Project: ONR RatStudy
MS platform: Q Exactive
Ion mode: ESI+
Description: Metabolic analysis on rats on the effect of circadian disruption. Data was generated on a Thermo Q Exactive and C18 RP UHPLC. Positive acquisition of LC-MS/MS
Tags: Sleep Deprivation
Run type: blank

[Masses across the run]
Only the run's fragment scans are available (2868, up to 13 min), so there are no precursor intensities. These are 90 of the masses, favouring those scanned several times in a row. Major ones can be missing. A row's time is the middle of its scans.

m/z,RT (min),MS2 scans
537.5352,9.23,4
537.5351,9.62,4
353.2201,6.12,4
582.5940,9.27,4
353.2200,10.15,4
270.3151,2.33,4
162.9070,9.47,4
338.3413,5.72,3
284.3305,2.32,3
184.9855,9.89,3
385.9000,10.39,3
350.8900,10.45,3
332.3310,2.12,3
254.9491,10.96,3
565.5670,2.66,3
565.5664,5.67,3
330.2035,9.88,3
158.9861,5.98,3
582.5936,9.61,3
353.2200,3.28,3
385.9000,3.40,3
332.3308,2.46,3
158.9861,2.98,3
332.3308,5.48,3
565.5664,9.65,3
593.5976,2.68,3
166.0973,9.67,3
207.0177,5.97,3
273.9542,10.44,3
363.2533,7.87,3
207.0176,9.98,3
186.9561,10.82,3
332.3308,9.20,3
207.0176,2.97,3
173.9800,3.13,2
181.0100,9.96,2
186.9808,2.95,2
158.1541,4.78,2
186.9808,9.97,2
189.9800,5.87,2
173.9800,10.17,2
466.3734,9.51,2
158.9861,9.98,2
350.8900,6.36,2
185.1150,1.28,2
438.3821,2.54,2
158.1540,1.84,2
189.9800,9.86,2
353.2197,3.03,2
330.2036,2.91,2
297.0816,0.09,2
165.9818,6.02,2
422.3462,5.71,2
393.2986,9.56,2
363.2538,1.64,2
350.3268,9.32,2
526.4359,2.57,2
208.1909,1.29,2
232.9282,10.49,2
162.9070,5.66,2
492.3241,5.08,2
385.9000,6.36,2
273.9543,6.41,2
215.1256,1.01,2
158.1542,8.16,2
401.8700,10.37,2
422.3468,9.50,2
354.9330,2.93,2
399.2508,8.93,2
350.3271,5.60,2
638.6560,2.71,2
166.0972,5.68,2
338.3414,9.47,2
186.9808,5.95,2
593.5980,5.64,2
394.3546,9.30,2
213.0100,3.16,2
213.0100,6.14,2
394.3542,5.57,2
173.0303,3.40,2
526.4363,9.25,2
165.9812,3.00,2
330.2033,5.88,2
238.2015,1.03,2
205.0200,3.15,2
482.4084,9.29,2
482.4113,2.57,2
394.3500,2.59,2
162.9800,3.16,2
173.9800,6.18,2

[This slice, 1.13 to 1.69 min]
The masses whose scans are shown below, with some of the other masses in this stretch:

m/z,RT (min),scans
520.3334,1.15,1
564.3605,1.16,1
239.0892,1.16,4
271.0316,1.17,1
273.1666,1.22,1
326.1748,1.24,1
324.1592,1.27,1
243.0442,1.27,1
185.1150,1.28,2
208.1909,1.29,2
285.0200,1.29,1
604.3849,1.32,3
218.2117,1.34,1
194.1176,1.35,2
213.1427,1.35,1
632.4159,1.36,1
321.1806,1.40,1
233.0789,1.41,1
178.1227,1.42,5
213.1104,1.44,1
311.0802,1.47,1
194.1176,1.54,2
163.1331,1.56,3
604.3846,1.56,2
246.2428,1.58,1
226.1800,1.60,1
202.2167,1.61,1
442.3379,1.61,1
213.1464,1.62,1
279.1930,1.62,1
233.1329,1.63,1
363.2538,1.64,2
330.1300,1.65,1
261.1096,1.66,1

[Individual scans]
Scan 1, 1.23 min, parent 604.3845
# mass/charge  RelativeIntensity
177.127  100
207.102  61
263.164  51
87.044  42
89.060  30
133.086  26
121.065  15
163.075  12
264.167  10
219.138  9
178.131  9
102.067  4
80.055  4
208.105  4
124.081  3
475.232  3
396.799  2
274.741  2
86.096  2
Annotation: Likely Cc1cc(CCC(=O)OCCOCCOCCOC(=O)CCc2cc(C)c(O)c(C(C)(C)C)c2)cc(C(C)(C)C)c1O or a close isomer (C34H50O8, [M+NH4]+).
Peak formulas, by exact mass:
- m/z 263.164 C16H23O3+
- m/z 219.138 C14H19O2+
- m/z 207.102 C12H15O3+
- m/z 177.127 C12H17O+
- m/z 163.075 C10H11O2+
- m/z 121.065 C8H9O+
- m/z 87.044 C4H7O2+
Candidates for C34H50O8 [M+NH4]+, with the chance of each:
- Cc1cc(CCC(=O)OCCOCCOCCOC(=O)CCc2cc(C)c(O)c(C(C)(C)C)c2)cc(C(C)(C)C)c1O (0.27)
- Cc1cc(O)c(C(C)(C)C)cc1CCC(=O)OCCOCCOCCOC(=O)CCc1cc(C(C)(C)C)c(O)cc1C (0.08)
- CCCCc1cc(CCC(=O)OCCOCCOCCOC(=O)CCc2cc(C)c(O)c(CCCC)c2)cc(C)c1O (0.04)
- Cc1cc(CCC(=O)OCCOCCOCCOC(=O)CCc2cc(C)c(O)c(CC(C)C)c2)cc(CC(C)C)c1O (0.04)
- Cc1c(CCC(=O)OCCOCCOCCOC(=O)CCc2ccc(O)c(C(C)(C)C)c2C)ccc(O)c1C(C)(C)C (0.03)
- other (0.54)

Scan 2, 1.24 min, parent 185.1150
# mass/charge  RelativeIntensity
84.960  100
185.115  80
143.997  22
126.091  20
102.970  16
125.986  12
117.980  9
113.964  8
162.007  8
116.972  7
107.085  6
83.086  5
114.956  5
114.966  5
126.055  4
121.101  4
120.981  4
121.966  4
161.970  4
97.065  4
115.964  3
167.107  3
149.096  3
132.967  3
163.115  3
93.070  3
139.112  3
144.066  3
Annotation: Likely inorganic or metal-containing ion. This scan alone may not settle the call.

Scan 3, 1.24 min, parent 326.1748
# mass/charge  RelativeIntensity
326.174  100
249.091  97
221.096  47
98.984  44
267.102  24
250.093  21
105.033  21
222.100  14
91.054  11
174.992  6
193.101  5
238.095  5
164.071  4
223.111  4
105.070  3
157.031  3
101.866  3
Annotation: Best ion formula, uncertain: C20H24NO3+.
Peak formulas, by exact mass:
- m/z 326.174 C20H24NO3+ precursor
- m/z 267.102 C17H15O3+ loss of C3H9N
- m/z 249.091 C17H13O2+
- m/z 221.096 C16H13O+ loss of C4H11NO2
- m/z 193.101 C15H13+ loss of C5H11NO3
- m/z 164.071 C9H10NO2+ loss of C11H14O
- m/z 105.033 C7H5O+
- m/z 91.054 C7H7+

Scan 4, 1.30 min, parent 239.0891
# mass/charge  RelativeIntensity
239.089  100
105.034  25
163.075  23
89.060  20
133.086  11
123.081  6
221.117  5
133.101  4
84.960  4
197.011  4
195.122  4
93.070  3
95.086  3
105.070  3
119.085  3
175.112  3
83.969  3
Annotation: The ion is C10H16NaO5+. This ion alone may not settle the call.
Peak formulas, by exact mass:
- m/z 239.089 C10H16NaO5+ precursor
- m/z 163.075 C10H11O2+
- m/z 133.086 C6H13O3+ loss of C4H3NaO2
- m/z 123.081 C8H11O+ loss of C2H5NaO4
- m/z 119.085 C9H11+
- m/z 105.070 C8H9+
- m/z 105.034 C7H5O+
- m/z 95.086 C7H11+ loss of C3H5NaO5
- m/z 93.070 C7H9+ loss of C3H7NaO5
- m/z 89.060 C4H9O2+ loss of C6H7NaO3

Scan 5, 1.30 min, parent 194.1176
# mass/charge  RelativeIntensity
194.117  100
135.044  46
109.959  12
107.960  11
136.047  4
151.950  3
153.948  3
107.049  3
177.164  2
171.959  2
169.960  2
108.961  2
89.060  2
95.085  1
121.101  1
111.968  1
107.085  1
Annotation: The ion is C11H16NO2+.
Peak formulas, by exact mass:
- m/z 194.117 C11H16NO2+ precursor
- m/z 135.044 C8H7O2+ loss of C3H9N
- m/z 107.049 C7H7O+ loss of C4H9NO

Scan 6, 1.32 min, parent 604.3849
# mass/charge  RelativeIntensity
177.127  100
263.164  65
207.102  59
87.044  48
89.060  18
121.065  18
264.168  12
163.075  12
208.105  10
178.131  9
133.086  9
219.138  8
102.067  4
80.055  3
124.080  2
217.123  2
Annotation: [M+NH4]+ of C34H50O8: Cc1cc(CCC(=O)OCCOCCOCCOC(=O)CCc2cc(C)c(O)c(C(C)(C)C)c2)cc(C(C)(C)C)c1O, or an isomer much like it. Likely class: Benzene and substituted derivatives.
Peak formulas, by exact mass:
- m/z 263.164 C16H23O3+
- m/z 219.138 C14H19O2+
- m/z 207.102 C12H15O3+
- m/z 177.127 C12H17O+
- m/z 163.075 C10H11O2+
- m/z 121.065 C8H9O+
- m/z 87.044 C4H7O2+
Candidates for C34H50O8 [M+NH4]+, with the chance of each:
- Cc1cc(CCC(=O)OCCOCCOCCOC(=O)CCc2cc(C)c(O)c(C(C)(C)C)c2)cc(C(C)(C)C)c1O (0.42)
- other (0.58)

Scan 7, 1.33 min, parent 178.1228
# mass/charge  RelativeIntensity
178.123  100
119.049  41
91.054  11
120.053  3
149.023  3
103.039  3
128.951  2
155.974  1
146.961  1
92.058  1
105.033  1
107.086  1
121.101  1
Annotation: The ion is C11H16NO+.
Peak formulas, by exact mass:
- m/z 178.123 C11H16NO+ precursor
- m/z 119.049 C8H7O+ loss of C3H9N
- m/z 91.054 C7H7+ loss of C4H9NO
Candidates for C11H16NO [M]+, with the chance of each:
- trimethyl(phenacyl)azanium, C[N+](C)(C)CC(=O)c1ccccc1 (0.31)
- other (0.69)

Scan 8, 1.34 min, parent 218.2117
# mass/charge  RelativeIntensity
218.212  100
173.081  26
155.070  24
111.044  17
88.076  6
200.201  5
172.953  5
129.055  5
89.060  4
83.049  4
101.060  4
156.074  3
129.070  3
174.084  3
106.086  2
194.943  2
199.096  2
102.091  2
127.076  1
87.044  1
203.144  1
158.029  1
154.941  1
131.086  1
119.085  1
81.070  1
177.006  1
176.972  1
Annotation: The ion is C12H28NO2+.

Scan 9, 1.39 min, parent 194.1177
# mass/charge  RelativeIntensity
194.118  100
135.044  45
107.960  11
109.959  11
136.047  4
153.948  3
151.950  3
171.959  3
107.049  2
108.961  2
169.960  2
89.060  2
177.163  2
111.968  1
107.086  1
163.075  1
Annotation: The ion is C11H16NO2+.
Peak formulas, by exact mass:
- m/z 194.118 C11H16NO2+ precursor
- m/z 135.044 C8H7O2+ loss of C3H9N
- m/z 107.049 C7H7O+ loss of C4H9NO

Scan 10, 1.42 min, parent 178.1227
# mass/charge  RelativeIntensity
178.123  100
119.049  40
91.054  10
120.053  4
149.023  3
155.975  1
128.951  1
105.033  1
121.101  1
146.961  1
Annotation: The ion is C11H16NO+.
Peak formulas, by exact mass:
- m/z 178.123 C11H16NO+ precursor
- m/z 119.049 C8H7O+ loss of C3H9N
- m/z 91.054 C7H7+ loss of C4H9NO
Candidates for C11H16NO [M]+, with the chance of each:
- trimethyl(phenacyl)azanium, C[N+](C)(C)CC(=O)c1ccccc1 (0.31)
- other (0.69)

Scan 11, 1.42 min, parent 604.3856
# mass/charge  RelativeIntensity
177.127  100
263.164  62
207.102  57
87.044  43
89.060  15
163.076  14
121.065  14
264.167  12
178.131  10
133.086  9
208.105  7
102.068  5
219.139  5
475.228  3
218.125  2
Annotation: [M+NH4]+ of C34H50O8: Cc1cc(CCC(=O)OCCOCCOCCOC(=O)CCc2cc(C)c(O)c(C(C)(C)C)c2)cc(C(C)(C)C)c1O, or an isomer much like it. Likely class: Benzene and substituted derivatives.
Peak formulas, by exact mass:
- m/z 263.164 C16H23O3+
- m/z 219.139 C14H19O2+
- m/z 207.102 C12H15O3+
- m/z 177.127 C12H17O+
- m/z 163.076 C10H11O2+
- m/z 121.065 C8H9O+
- m/z 87.044 C4H7O2+
Candidates for C34H50O8 [M+NH4]+, with the chance of each:
- Cc1cc(CCC(=O)OCCOCCOCCOC(=O)CCc2cc(C)c(O)c(C(C)(C)C)c2)cc(C(C)(C)C)c1O (0.42)
- other (0.58)

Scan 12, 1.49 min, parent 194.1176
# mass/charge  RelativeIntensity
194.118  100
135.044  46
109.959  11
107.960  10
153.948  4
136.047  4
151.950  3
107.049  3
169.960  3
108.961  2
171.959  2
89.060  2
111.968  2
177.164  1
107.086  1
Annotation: The ion is C11H16NO2+.
Peak formulas, by exact mass:
- m/z 194.118 C11H16NO2+ precursor
- m/z 135.044 C8H7O2+ loss of C3H9N
- m/z 107.049 C7H7O+ loss of C4H9NO

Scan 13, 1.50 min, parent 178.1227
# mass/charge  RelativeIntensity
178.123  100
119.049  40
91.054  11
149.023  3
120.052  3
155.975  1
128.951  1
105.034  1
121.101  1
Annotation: The ion is C11H16NO+.
Peak formulas, by exact mass:
- m/z 178.123 C11H16NO+ precursor
- m/z 119.049 C8H7O+ loss of C3H9N
- m/z 91.054 C7H7+ loss of C4H9NO

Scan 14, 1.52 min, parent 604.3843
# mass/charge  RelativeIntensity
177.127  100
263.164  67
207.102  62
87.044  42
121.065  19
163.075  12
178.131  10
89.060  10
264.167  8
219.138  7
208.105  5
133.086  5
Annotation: [M+NH4]+ of C34H50O8: Cc1cc(CCC(=O)OCCOCCOCCOC(=O)CCc2cc(C)c(O)c(C(C)(C)C)c2)cc(C(C)(C)C)c1O, or an isomer much like it.
Peak formulas, by exact mass:
- m/z 263.164 C16H23O3+
- m/z 219.138 C14H19O2+
- m/z 207.102 C12H15O3+
- m/z 177.127 C12H17O+
- m/z 163.075 C10H11O2+
- m/z 121.065 C8H9O+
- m/z 87.044 C4H7O2+
Candidates for C34H50O8 [M+NH4]+, with the chance of each:
- Cc1cc(CCC(=O)OCCOCCOCCOC(=O)CCc2cc(C)c(O)c(C(C)(C)C)c2)cc(C(C)(C)C)c1O (0.43)
- other (0.57)

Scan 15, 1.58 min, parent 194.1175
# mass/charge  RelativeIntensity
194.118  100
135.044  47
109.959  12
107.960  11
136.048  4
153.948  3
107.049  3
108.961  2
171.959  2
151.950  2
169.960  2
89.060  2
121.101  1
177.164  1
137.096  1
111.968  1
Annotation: The ion is C11H16NO2+.
Peak formulas, by exact mass:
- m/z 194.118 C11H16NO2+ precursor
- m/z 135.044 C8H7O2+ loss of C3H9N
- m/z 107.049 C7H7O+ loss of C4H9NO

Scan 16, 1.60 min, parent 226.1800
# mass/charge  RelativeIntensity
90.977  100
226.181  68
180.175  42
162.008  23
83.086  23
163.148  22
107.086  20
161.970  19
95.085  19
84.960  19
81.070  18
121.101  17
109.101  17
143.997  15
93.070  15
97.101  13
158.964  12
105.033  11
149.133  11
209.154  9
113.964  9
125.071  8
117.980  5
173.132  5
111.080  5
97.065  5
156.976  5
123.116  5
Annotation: Best ion formula, uncertain: C13H24NO2+.
Peak formulas, by exact mass:
- m/z 226.181 C13H24NO2+ precursor
- m/z 209.154 C13H21O2+ loss of NH3
- m/z 180.175 C12H22N+ loss of CH2O2
- m/z 173.132 C13H17+ loss of 2 H2O + NH3
- m/z 163.148 C12H19+ loss of CH5NO2
- m/z 149.133 C11H17+ loss of C2H7NO2
- m/z 123.116 C9H15+ loss of C4H9NO2
- m/z 121.101 C9H13+ loss of C4H11NO2
- m/z 111.080 C7H11O+ loss of C6H13NO
- m/z 109.101 C8H13+ loss of C5H11NO2
- m/z 107.086 C8H11+ loss of C5H13NO2
- m/z 105.033 C7H5O+
- m/z 97.101 C7H13+ loss of C6H11NO2
- m/z 97.065 C6H9O+ loss of C7H15NO
- m/z 95.085 C7H11+ loss of C6H13NO2
- m/z 93.070 C7H9+ loss of C6H15NO2
- m/z 83.086 C6H11+ loss of C7H13NO2
- m/z 81.070 C6H9+ loss of C7H15NO2

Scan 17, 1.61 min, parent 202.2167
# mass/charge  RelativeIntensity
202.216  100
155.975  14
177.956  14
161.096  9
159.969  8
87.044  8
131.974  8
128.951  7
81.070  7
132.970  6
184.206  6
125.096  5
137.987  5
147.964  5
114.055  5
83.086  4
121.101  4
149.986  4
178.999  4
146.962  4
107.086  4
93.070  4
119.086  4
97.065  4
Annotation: Best ion formula, uncertain: C12H28NO+.

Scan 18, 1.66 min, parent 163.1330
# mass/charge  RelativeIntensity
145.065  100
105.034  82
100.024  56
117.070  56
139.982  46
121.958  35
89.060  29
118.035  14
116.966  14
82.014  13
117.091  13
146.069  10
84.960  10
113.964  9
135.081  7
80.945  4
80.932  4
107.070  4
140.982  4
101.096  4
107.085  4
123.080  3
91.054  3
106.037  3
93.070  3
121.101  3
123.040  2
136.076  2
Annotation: Best ion formula, uncertain: C8H19O3+. Much of the strong signal is not assigned to this ion.

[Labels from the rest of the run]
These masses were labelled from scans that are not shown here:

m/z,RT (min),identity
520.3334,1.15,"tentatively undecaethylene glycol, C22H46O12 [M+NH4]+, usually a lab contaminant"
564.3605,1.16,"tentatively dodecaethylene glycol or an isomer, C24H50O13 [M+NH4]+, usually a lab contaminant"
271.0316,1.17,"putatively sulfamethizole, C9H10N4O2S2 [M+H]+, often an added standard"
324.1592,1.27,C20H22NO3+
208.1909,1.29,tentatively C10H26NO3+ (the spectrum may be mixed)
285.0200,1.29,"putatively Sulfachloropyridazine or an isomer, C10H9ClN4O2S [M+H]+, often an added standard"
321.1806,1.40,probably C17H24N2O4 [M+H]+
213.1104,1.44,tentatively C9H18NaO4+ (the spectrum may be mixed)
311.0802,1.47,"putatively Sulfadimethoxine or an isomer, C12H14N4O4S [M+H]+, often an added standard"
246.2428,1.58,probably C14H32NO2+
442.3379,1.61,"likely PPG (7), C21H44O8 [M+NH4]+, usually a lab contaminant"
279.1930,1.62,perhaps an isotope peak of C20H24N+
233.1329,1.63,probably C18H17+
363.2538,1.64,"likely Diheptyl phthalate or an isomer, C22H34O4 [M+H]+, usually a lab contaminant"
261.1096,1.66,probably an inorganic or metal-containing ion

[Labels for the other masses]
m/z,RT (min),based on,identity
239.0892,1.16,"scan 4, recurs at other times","probably C10H16NaO5+ (perhaps background, or a peak's tail)"
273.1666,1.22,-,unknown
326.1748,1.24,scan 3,tentatively C20H24NO3+
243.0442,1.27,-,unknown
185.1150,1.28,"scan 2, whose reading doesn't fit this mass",unknown
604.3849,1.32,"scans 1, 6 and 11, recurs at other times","likely Cc1cc(CCC(=O)OCCOCCOCCOC(=O)CCc2cc(C)c(O)c(C(C)(C)C)c2)cc(C(C)(C)C)c1O or an isomer, C34H50O8 [M+NH4]+, usually a lab contaminant (perhaps background, or a peak's tail)"
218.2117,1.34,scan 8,probably C12H28NO2+
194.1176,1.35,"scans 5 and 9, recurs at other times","C11H16NO2+ (perhaps background, or a peak's tail)"
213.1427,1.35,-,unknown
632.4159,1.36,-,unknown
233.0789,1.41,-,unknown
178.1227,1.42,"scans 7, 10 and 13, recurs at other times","C11H16NO+ (perhaps background, or a peak's tail)"
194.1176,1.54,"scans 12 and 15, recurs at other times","C11H16NO2+ (perhaps background, or a peak's tail)"
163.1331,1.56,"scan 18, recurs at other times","tentatively C8H19O3+ (the spectrum may be mixed) (perhaps background, or a peak's tail)"
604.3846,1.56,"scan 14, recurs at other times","Cc1cc(CCC(=O)OCCOCCOCCOC(=O)CCc2cc(C)c(O)c(C(C)(C)C)c2)cc(C(C)(C)C)c1O or an isomer, C34H50O8 [M+NH4]+, usually a lab contaminant (perhaps background, or a peak's tail)"
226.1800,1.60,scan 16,tentatively C13H24NO2+
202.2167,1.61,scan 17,tentatively C12H28NO+
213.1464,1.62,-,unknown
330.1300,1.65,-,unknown